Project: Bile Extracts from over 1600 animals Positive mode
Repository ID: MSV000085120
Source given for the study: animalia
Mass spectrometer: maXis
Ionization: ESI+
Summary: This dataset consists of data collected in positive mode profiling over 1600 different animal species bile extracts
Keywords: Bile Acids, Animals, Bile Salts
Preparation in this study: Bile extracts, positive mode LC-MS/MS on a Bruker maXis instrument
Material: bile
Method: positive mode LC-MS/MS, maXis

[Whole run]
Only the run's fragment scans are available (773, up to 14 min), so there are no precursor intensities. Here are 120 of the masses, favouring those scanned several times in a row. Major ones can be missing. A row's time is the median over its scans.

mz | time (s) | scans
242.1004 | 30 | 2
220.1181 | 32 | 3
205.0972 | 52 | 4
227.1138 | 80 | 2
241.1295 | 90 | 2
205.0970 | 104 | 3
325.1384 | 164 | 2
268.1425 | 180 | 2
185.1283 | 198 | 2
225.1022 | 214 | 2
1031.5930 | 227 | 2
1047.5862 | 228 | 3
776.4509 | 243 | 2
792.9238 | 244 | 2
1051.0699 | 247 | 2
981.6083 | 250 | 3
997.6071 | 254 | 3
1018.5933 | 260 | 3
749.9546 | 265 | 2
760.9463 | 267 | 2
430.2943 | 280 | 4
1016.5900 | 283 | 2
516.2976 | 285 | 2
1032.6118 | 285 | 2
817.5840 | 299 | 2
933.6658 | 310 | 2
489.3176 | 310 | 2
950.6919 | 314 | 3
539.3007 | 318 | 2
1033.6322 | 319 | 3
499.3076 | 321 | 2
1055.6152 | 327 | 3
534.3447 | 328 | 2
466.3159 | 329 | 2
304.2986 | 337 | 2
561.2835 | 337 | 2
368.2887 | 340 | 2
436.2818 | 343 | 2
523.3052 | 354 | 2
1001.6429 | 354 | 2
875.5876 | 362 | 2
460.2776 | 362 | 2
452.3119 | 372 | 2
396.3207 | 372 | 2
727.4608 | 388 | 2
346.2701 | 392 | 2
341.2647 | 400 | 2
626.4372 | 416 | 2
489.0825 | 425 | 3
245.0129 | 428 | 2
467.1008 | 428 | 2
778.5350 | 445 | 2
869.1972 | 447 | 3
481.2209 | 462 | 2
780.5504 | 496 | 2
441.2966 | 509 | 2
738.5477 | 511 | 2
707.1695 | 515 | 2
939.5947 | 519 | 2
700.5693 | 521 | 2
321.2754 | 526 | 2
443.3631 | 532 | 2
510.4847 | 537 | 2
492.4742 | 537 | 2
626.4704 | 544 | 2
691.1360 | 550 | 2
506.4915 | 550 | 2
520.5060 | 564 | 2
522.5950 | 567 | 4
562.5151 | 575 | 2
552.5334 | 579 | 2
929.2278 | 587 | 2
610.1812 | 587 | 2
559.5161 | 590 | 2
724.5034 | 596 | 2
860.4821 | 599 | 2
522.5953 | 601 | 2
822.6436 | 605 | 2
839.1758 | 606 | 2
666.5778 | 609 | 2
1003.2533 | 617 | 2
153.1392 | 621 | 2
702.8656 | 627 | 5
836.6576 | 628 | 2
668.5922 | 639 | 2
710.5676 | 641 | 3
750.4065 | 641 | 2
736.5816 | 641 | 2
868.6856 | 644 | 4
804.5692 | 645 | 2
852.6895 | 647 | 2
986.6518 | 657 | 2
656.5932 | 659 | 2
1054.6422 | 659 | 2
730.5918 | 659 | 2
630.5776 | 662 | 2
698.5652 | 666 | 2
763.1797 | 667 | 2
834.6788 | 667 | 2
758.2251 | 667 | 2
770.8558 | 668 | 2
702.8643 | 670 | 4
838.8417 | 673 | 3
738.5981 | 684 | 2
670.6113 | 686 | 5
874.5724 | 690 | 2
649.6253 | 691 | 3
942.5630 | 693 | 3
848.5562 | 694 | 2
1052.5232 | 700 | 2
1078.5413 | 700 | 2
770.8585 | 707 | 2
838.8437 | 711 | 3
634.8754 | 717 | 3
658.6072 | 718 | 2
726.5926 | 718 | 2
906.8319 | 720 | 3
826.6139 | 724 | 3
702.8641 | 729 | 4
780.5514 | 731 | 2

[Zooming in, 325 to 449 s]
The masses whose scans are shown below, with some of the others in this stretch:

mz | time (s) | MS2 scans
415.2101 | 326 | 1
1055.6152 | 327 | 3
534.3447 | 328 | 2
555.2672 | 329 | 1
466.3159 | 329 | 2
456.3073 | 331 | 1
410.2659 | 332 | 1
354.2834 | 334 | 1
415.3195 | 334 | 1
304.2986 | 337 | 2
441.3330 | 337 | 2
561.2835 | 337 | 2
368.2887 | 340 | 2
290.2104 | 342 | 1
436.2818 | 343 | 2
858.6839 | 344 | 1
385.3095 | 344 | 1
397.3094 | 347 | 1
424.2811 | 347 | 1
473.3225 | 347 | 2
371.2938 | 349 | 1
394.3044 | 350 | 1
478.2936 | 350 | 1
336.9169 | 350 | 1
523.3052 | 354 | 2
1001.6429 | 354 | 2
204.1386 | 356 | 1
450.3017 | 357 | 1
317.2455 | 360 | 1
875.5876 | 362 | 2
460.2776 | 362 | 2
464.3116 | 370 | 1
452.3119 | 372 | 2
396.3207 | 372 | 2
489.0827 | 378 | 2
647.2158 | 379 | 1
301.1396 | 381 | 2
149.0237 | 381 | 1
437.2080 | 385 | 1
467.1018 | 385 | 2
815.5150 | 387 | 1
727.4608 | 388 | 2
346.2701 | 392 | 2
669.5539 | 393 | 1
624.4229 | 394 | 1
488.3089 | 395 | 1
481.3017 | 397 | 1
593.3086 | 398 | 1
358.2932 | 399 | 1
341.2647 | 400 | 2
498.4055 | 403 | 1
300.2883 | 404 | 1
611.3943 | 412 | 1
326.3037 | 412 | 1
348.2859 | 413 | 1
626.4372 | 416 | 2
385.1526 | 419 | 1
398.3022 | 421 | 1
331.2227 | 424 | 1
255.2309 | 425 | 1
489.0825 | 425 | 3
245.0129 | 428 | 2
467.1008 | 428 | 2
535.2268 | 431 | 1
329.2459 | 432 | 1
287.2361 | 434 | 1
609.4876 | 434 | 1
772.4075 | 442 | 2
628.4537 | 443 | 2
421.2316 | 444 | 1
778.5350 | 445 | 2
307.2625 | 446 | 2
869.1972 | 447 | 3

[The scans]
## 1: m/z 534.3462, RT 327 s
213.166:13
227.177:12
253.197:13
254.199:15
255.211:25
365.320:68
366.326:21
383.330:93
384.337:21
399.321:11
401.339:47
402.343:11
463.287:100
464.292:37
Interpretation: Best ion formula, uncertain: C27H52NO7S+.
Peaks:
m/z 255.211 C19H27+
m/z 383.330 C24H47OS+
m/z 463.287 C27H43O4S+

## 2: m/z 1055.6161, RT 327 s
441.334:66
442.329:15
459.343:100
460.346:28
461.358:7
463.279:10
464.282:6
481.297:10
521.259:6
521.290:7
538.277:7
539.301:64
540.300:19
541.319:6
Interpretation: Best ion formula, uncertain: C54H96NaO14S2+.

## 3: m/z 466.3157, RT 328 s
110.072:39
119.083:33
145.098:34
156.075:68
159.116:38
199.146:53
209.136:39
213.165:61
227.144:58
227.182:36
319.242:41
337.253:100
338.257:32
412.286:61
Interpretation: Ion formula C26H44NO6+; adduct and structure open. Class: Steroids and steroid derivatives.
Peaks:
m/z 159.116 C12H15+
m/z 199.146 C15H19+
m/z 209.136 C9H21O5+
m/z 213.165 C16H21+
m/z 227.144 C16H19O+
m/z 319.242 C24H31+
m/z 337.253 C24H33O+
m/z 412.286 C26H38NO3+ loss of 3 H2O

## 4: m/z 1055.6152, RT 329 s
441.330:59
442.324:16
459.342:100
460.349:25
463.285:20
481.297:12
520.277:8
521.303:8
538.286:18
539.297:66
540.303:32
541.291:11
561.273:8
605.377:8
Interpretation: C54H96NaO14S2+; most likely C27H48O7S as [2M+Na]+. No structure assigned. Class: Steroids and steroid derivatives. This ion alone may not settle the call.
Peaks:
m/z 441.330 C27H46NaO3+

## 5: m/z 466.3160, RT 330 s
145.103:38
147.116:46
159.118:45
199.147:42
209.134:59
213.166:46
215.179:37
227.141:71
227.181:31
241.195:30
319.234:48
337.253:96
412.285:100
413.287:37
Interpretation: [M+H]+ of C26H43NO6. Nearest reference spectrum glycocholic acid, CC(CCC(=O)NCC(=O)O)C1CCC2C3C(O)CC4CC(O)CCC4(C)C3CC(O)C12C; the fit is partial, so an isomer is as likely. Compound class: Lipids and lipid-like molecules / Steroids and steroid derivatives.
Peaks:
m/z 147.116 C11H15+
m/z 159.118 C12H15+
m/z 199.147 C15H19+
m/z 209.134 C16H17+
m/z 227.141 C16H19O+
m/z 227.181 C17H23+
m/z 241.195 C18H25+
m/z 337.253 C24H33O+
m/z 412.285 C26H38NO3+ loss of 3 H2O

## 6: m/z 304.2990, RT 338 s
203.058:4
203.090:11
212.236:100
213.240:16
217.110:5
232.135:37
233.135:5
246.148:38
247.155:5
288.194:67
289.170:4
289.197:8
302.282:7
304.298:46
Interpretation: Best ion formula, uncertain: C21H38N+. Much of the strong signal is not assigned to this ion.

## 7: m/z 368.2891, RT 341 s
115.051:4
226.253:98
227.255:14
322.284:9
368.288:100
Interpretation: Tentative formulas, best first: C20H38N3O3+ 0.85. The first would be C20H37N3O3 as [M+H]+. Assuming C20H38N3O3+: peaks explained: 322.284 C19H36N3O+, 226.253 C15H32N+. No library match.

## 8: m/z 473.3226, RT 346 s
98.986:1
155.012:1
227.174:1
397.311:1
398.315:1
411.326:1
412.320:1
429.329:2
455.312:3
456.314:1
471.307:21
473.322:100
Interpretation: Best ion formula, uncertain: C27H46NaO5+.

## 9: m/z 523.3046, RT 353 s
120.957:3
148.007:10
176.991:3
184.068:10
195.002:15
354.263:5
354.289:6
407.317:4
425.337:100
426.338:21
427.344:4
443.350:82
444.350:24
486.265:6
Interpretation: C27H48NaO6S+; most likely C27H48O6S as [M+Na]+. No structure assigned. Class: Steroids and steroid derivatives.
Peaks:
m/z 425.337 C27H46NaO2+ loss of H2O4S
m/z 443.350 C27H48NaO3+ loss of SO3

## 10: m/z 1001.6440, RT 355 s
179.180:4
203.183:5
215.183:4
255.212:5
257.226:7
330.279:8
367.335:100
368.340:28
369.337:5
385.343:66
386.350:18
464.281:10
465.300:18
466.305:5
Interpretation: Best ion formula, uncertain: C54H97O12S2+.
Peaks:
m/z 203.183 C12H27S+
m/z 257.226 C19H29+
m/z 367.335 C27H43+
m/z 385.343 C27H45O+

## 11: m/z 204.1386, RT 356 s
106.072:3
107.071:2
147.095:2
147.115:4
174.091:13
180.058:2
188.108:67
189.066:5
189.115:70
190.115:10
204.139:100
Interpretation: C13H18NO+; most likely C13H17NO as [M+H]+. No structure assigned.
Peaks:
m/z 147.115 C11H15+ loss of C2H3NO
m/z 174.091 C11H12NO+ loss of C2H6
m/z 188.108 C12H14NO+ loss of CH4
m/z 204.139 C13H18NO+ (precursor)

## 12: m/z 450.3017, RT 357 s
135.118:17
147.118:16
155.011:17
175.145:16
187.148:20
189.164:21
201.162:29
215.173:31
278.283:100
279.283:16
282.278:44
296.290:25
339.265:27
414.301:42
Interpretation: Low-mass fragments fit 135.118 C10H15+. No formula scored well. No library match.

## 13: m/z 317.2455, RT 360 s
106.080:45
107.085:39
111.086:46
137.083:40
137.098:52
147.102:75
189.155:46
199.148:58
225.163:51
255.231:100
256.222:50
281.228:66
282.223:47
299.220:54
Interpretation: Best ion formula, uncertain: C21H33O2+.

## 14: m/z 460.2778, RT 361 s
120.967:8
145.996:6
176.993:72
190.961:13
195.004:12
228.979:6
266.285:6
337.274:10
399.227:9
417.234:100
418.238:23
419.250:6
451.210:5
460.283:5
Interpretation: A weak lead: LPE O-16:1, C21H44NO6P, [M+Na]+.
Peaks:
m/z 120.967 C2H2O4P+
m/z 266.285 C18H36N+
m/z 399.227 C19H37NaO5P+ loss of C2H7NO
m/z 417.234 C19H39NaO6P+ loss of C2H5N
m/z 419.250 C19H41NaO6P+ loss of C2H3N
m/z 460.283 C21H44NNaO6P+ (precursor)

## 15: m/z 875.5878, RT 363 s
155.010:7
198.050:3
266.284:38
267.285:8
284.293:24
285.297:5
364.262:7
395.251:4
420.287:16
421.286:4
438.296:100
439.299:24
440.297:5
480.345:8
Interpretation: Elutes with scan 14, and together they fit one molecule, C21H44NO6P, as [M+Na]+ there and [2M+H]+ here. That would make the ion C42H89N2O12P2+.
Peaks:
m/z 266.284 C18H36N+
m/z 284.293 C18H38NO+

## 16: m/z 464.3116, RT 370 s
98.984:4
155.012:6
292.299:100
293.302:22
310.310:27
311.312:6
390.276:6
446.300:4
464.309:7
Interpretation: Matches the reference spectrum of LPE O-18:2: C23H46NO6P, ion [M+H]+. Compound class: ether lysophosphatidylethanolamine.
Peaks:
m/z 292.299 C20H38N+
m/z 310.310 C20H40NO+
m/z 390.276 C20H41NO4P+ loss of C3H6O2
m/z 446.300 C23H45NO5P+ loss of H2O
m/z 464.309 C23H47NO6P+ (precursor)

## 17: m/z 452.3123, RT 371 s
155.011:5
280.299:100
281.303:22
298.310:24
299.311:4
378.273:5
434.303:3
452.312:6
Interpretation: A weak lead: LPE O-17:1, C22H46NO6P, [M+H]+.
Peaks:
m/z 280.299 C19H38N+
m/z 298.310 C19H40NO+
m/z 378.273 C19H41NO4P+ loss of C3H6O2
m/z 452.312 C22H47NO6P+ (precursor)

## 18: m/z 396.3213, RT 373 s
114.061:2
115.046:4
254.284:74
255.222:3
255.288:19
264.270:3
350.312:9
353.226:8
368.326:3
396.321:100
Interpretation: Tentative formulas, best first: C22H42N3O3+ 0.25. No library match.

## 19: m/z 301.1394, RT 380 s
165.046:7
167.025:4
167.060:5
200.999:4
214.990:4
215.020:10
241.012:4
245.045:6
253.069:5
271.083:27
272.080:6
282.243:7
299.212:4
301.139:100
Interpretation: Best ion formula, uncertain: C16H22NaO4+. A better scan would help confirm this.

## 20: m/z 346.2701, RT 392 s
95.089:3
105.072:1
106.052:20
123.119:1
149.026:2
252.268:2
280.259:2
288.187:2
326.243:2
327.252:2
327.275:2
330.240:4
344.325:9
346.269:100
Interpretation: Ion formula C20H37NNaO2+; adduct and structure open. This ion alone may not settle the call.

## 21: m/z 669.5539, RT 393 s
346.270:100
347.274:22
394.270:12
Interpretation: Best ion formula, uncertain: C40H74N2NaO4+.
Peaks:
m/z 346.270 C20H37NNaO2+

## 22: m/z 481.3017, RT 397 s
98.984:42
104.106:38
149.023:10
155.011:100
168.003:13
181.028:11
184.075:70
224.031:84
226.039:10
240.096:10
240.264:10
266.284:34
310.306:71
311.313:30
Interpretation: Low-mass fragments fit 104.106 C5H14NO+. Commonly read as 104.106 (choline), though other structures fit. No formula scored well. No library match.

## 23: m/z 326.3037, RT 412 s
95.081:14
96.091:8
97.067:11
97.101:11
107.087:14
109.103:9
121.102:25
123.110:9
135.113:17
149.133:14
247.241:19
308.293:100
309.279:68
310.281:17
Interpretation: Ion formula C20H40NO2+; adduct and structure open.
Peaks:
m/z 97.101 C7H13+
m/z 107.087 C8H11+
m/z 121.102 C9H13+
m/z 149.133 C11H17+
m/z 247.241 C18H31+
m/z 308.293 C20H38NO+ loss of H2O
m/z 309.279 C20H37O2+ loss of NH3

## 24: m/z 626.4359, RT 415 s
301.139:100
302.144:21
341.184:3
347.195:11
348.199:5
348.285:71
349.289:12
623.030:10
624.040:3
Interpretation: Tentative formulas, best first: C31H65NO9P+ 0.09. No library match.

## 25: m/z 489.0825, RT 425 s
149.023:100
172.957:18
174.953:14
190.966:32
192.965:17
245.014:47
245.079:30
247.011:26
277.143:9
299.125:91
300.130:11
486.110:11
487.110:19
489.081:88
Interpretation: C23H24Cl2NaO6+; most likely C23H24Cl2O6 as [M+Na]+. No structure assigned. Class: Benzene and substituted derivatives.
Peaks:
m/z 149.023 C8H5O3+
m/z 172.957 C7H3Cl2O+
m/z 489.081 C23H24Cl2NaO6+ (precursor)

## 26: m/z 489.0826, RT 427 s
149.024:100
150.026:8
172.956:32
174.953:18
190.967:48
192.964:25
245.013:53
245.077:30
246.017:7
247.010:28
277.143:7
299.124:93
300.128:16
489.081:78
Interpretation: C23H24Cl2NaO6+; most likely C23H24Cl2O6 as [M+Na]+. No structure assigned. Class: Benzene and substituted derivatives.
Peaks:
m/z 149.024 C8H5O3+
m/z 172.956 C7H3Cl2O+
m/z 299.124 C16H20NaO4+
m/z 489.081 C23H24Cl2NaO6+ (precursor)

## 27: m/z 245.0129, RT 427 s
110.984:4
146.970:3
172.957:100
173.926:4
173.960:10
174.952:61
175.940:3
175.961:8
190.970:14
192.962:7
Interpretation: Best ion formula, uncertain: C11H11Cl2O2+.
Peaks:
m/z 172.957 C7H3Cl2O+ loss of C4H8O

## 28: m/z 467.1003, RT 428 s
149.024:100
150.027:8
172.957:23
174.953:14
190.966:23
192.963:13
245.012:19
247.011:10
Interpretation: Comes out with scan 25, and the two masses fit one molecule, C23H24Cl2O6, as [M+Na]+ there and [M+H]+ here. So this ion is probably C23H25Cl2O6+.
Peaks:
m/z 149.024 C8H5O3+
m/z 172.957 C7H3Cl2O+
m/z 190.966 C7H5Cl2O2+
m/z 245.012 C11H11Cl2O2+

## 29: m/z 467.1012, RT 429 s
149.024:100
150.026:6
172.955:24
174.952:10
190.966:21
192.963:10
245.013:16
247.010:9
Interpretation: Appears at about the same time as scan 25, and together they fit one molecule, C23H24Cl2O6, as [M+Na]+ there and [M+H]+ here. The ion is then C23H25Cl2O6+.
Peaks:
m/z 149.024 C8H5O3+
m/z 172.955 C7H3Cl2O+
m/z 190.966 C7H5Cl2O2+
m/z 247.010 C14H9Cl2+

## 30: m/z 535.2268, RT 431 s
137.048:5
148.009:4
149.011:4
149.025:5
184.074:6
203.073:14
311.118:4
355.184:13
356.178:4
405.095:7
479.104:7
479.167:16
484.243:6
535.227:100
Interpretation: Losses from the precursor: C4H8 to 479.167. No formula scored well. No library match.

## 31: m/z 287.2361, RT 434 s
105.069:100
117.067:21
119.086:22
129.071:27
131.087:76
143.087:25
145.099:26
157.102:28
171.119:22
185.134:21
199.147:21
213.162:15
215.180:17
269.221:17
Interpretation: Ion formula C20H31O+; adduct and structure open.
Peaks:
m/z 105.069 C8H9+
m/z 119.086 C9H11+
m/z 129.071 C10H9+
m/z 143.087 C11H11+
m/z 157.102 C12H13+
m/z 185.134 C14H17+
m/z 199.147 C15H19+ loss of C5H12O
m/z 213.162 C16H21+ loss of C4H10O
m/z 215.180 C16H23+ loss of C4H8O

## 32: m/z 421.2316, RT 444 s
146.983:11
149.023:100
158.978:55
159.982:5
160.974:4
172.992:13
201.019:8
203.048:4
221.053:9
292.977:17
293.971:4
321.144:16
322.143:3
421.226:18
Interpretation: Ion formula C18H39NaO7P+; adduct and structure open. A better scan would help confirm this.

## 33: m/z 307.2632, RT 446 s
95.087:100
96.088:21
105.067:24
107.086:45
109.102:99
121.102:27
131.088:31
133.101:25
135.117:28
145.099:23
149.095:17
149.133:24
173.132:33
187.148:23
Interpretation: Ion formula C20H35O2+; adduct and structure open. Much of the strong signal is not assigned to this ion.

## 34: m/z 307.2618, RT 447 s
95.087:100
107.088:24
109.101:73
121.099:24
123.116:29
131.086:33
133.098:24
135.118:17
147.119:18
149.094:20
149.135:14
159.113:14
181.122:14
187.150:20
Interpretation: Ion formula C20H35O2+; adduct and structure open.
Peaks:
m/z 95.087 C7H11+
m/z 109.101 C8H13+
m/z 121.099 C9H13+
m/z 123.116 C9H15+
m/z 131.086 C10H11+
m/z 181.122 C11H17O2+

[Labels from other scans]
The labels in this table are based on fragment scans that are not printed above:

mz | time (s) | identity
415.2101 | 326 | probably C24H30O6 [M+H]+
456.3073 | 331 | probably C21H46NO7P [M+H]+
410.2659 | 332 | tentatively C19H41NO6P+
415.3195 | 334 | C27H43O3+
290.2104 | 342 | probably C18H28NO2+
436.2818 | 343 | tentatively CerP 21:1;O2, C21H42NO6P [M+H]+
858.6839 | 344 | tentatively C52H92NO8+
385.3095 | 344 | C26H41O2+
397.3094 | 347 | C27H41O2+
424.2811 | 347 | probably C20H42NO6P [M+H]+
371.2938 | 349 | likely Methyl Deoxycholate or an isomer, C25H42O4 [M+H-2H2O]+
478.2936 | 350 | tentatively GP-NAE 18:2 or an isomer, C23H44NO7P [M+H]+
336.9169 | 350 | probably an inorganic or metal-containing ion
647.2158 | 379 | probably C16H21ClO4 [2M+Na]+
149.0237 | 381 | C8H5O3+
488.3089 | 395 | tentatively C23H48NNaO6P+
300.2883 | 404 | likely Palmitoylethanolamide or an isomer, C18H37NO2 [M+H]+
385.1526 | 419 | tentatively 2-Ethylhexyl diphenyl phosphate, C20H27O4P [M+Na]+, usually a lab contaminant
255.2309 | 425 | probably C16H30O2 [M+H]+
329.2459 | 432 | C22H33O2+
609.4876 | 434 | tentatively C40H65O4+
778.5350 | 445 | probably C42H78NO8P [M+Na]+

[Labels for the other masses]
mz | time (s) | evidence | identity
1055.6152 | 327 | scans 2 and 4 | probably C27H48O7S [2M+Na]+
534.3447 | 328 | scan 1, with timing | probably [M+NH4]+ of the molecule that gives 1055.6152 (C27H48O7S)
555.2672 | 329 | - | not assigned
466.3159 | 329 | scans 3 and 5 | tentatively glycocholic acid or an isomer, C26H43NO6 [M+H]+
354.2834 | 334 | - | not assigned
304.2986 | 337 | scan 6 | tentatively C21H38N+ (the spectrum may be mixed)
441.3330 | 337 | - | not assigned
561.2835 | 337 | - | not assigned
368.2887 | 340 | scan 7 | not assigned
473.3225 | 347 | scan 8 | tentatively C27H46NaO5+
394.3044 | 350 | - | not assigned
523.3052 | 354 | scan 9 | probably C27H48O6S [M+Na]+
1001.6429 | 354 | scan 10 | tentatively C54H97O12S2+
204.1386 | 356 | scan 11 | probably C13H17NO [M+H]+
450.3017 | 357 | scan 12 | not assigned
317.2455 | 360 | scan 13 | tentatively C21H33O2+
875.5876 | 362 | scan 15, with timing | probably [2M+H]+ of the molecule that gives 460.2776 (tentatively LPE O-16:1)
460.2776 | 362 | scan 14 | tentatively LPE O-16:1, C21H44NO6P [M+Na]+
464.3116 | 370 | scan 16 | putatively LPE O-18:2, C23H46NO6P [M+H]+
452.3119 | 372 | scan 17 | tentatively LPE O-17:1, C22H46NO6P [M+H]+
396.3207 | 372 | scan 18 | not assigned
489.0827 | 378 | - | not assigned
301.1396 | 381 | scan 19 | tentatively C16H22NaO4+
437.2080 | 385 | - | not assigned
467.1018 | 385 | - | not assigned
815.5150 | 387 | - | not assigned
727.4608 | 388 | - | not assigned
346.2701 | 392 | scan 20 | probably C20H37NNaO2+
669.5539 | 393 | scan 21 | tentatively C40H74N2NaO4+
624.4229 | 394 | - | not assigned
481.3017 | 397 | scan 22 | not assigned
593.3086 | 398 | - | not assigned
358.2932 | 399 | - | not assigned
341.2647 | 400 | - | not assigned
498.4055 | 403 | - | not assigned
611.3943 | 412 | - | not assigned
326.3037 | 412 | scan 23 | C20H40NO2+
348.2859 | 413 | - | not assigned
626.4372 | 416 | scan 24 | not assigned
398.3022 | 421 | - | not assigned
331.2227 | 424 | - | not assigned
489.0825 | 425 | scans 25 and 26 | probably C23H24Cl2O6 [M+Na]+
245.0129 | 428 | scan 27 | tentatively C11H11Cl2O2+
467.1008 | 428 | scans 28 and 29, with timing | probably [M+H]+ of the molecule that gives 489.0825 (C23H24Cl2O6)
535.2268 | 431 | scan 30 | not assigned
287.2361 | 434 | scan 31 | C20H31O+
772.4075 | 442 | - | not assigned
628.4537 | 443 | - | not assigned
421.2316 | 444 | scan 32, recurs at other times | probably C18H39NaO7P+ (perhaps background, or a peak's tail)
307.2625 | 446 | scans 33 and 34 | probably C20H35O2+ (the spectrum may be mixed)
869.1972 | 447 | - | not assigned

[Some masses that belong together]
- At 327 s, 2 masses probably come from one molecule, C27H48O7S: 1055.6152 [2M+Na]+ and 534.3447 [M+NH4]+.
- At 362 s, 2 masses probably come from one molecule, tentatively LPE O-16:1 (C21H44NO6P): 460.2776 [M+Na]+ and 875.5876 [2M+H]+.
- At 425 s, 2 masses probably come from one molecule, C23H24Cl2O6: 489.0825 [M+Na]+ and 467.1008 [M+H]+.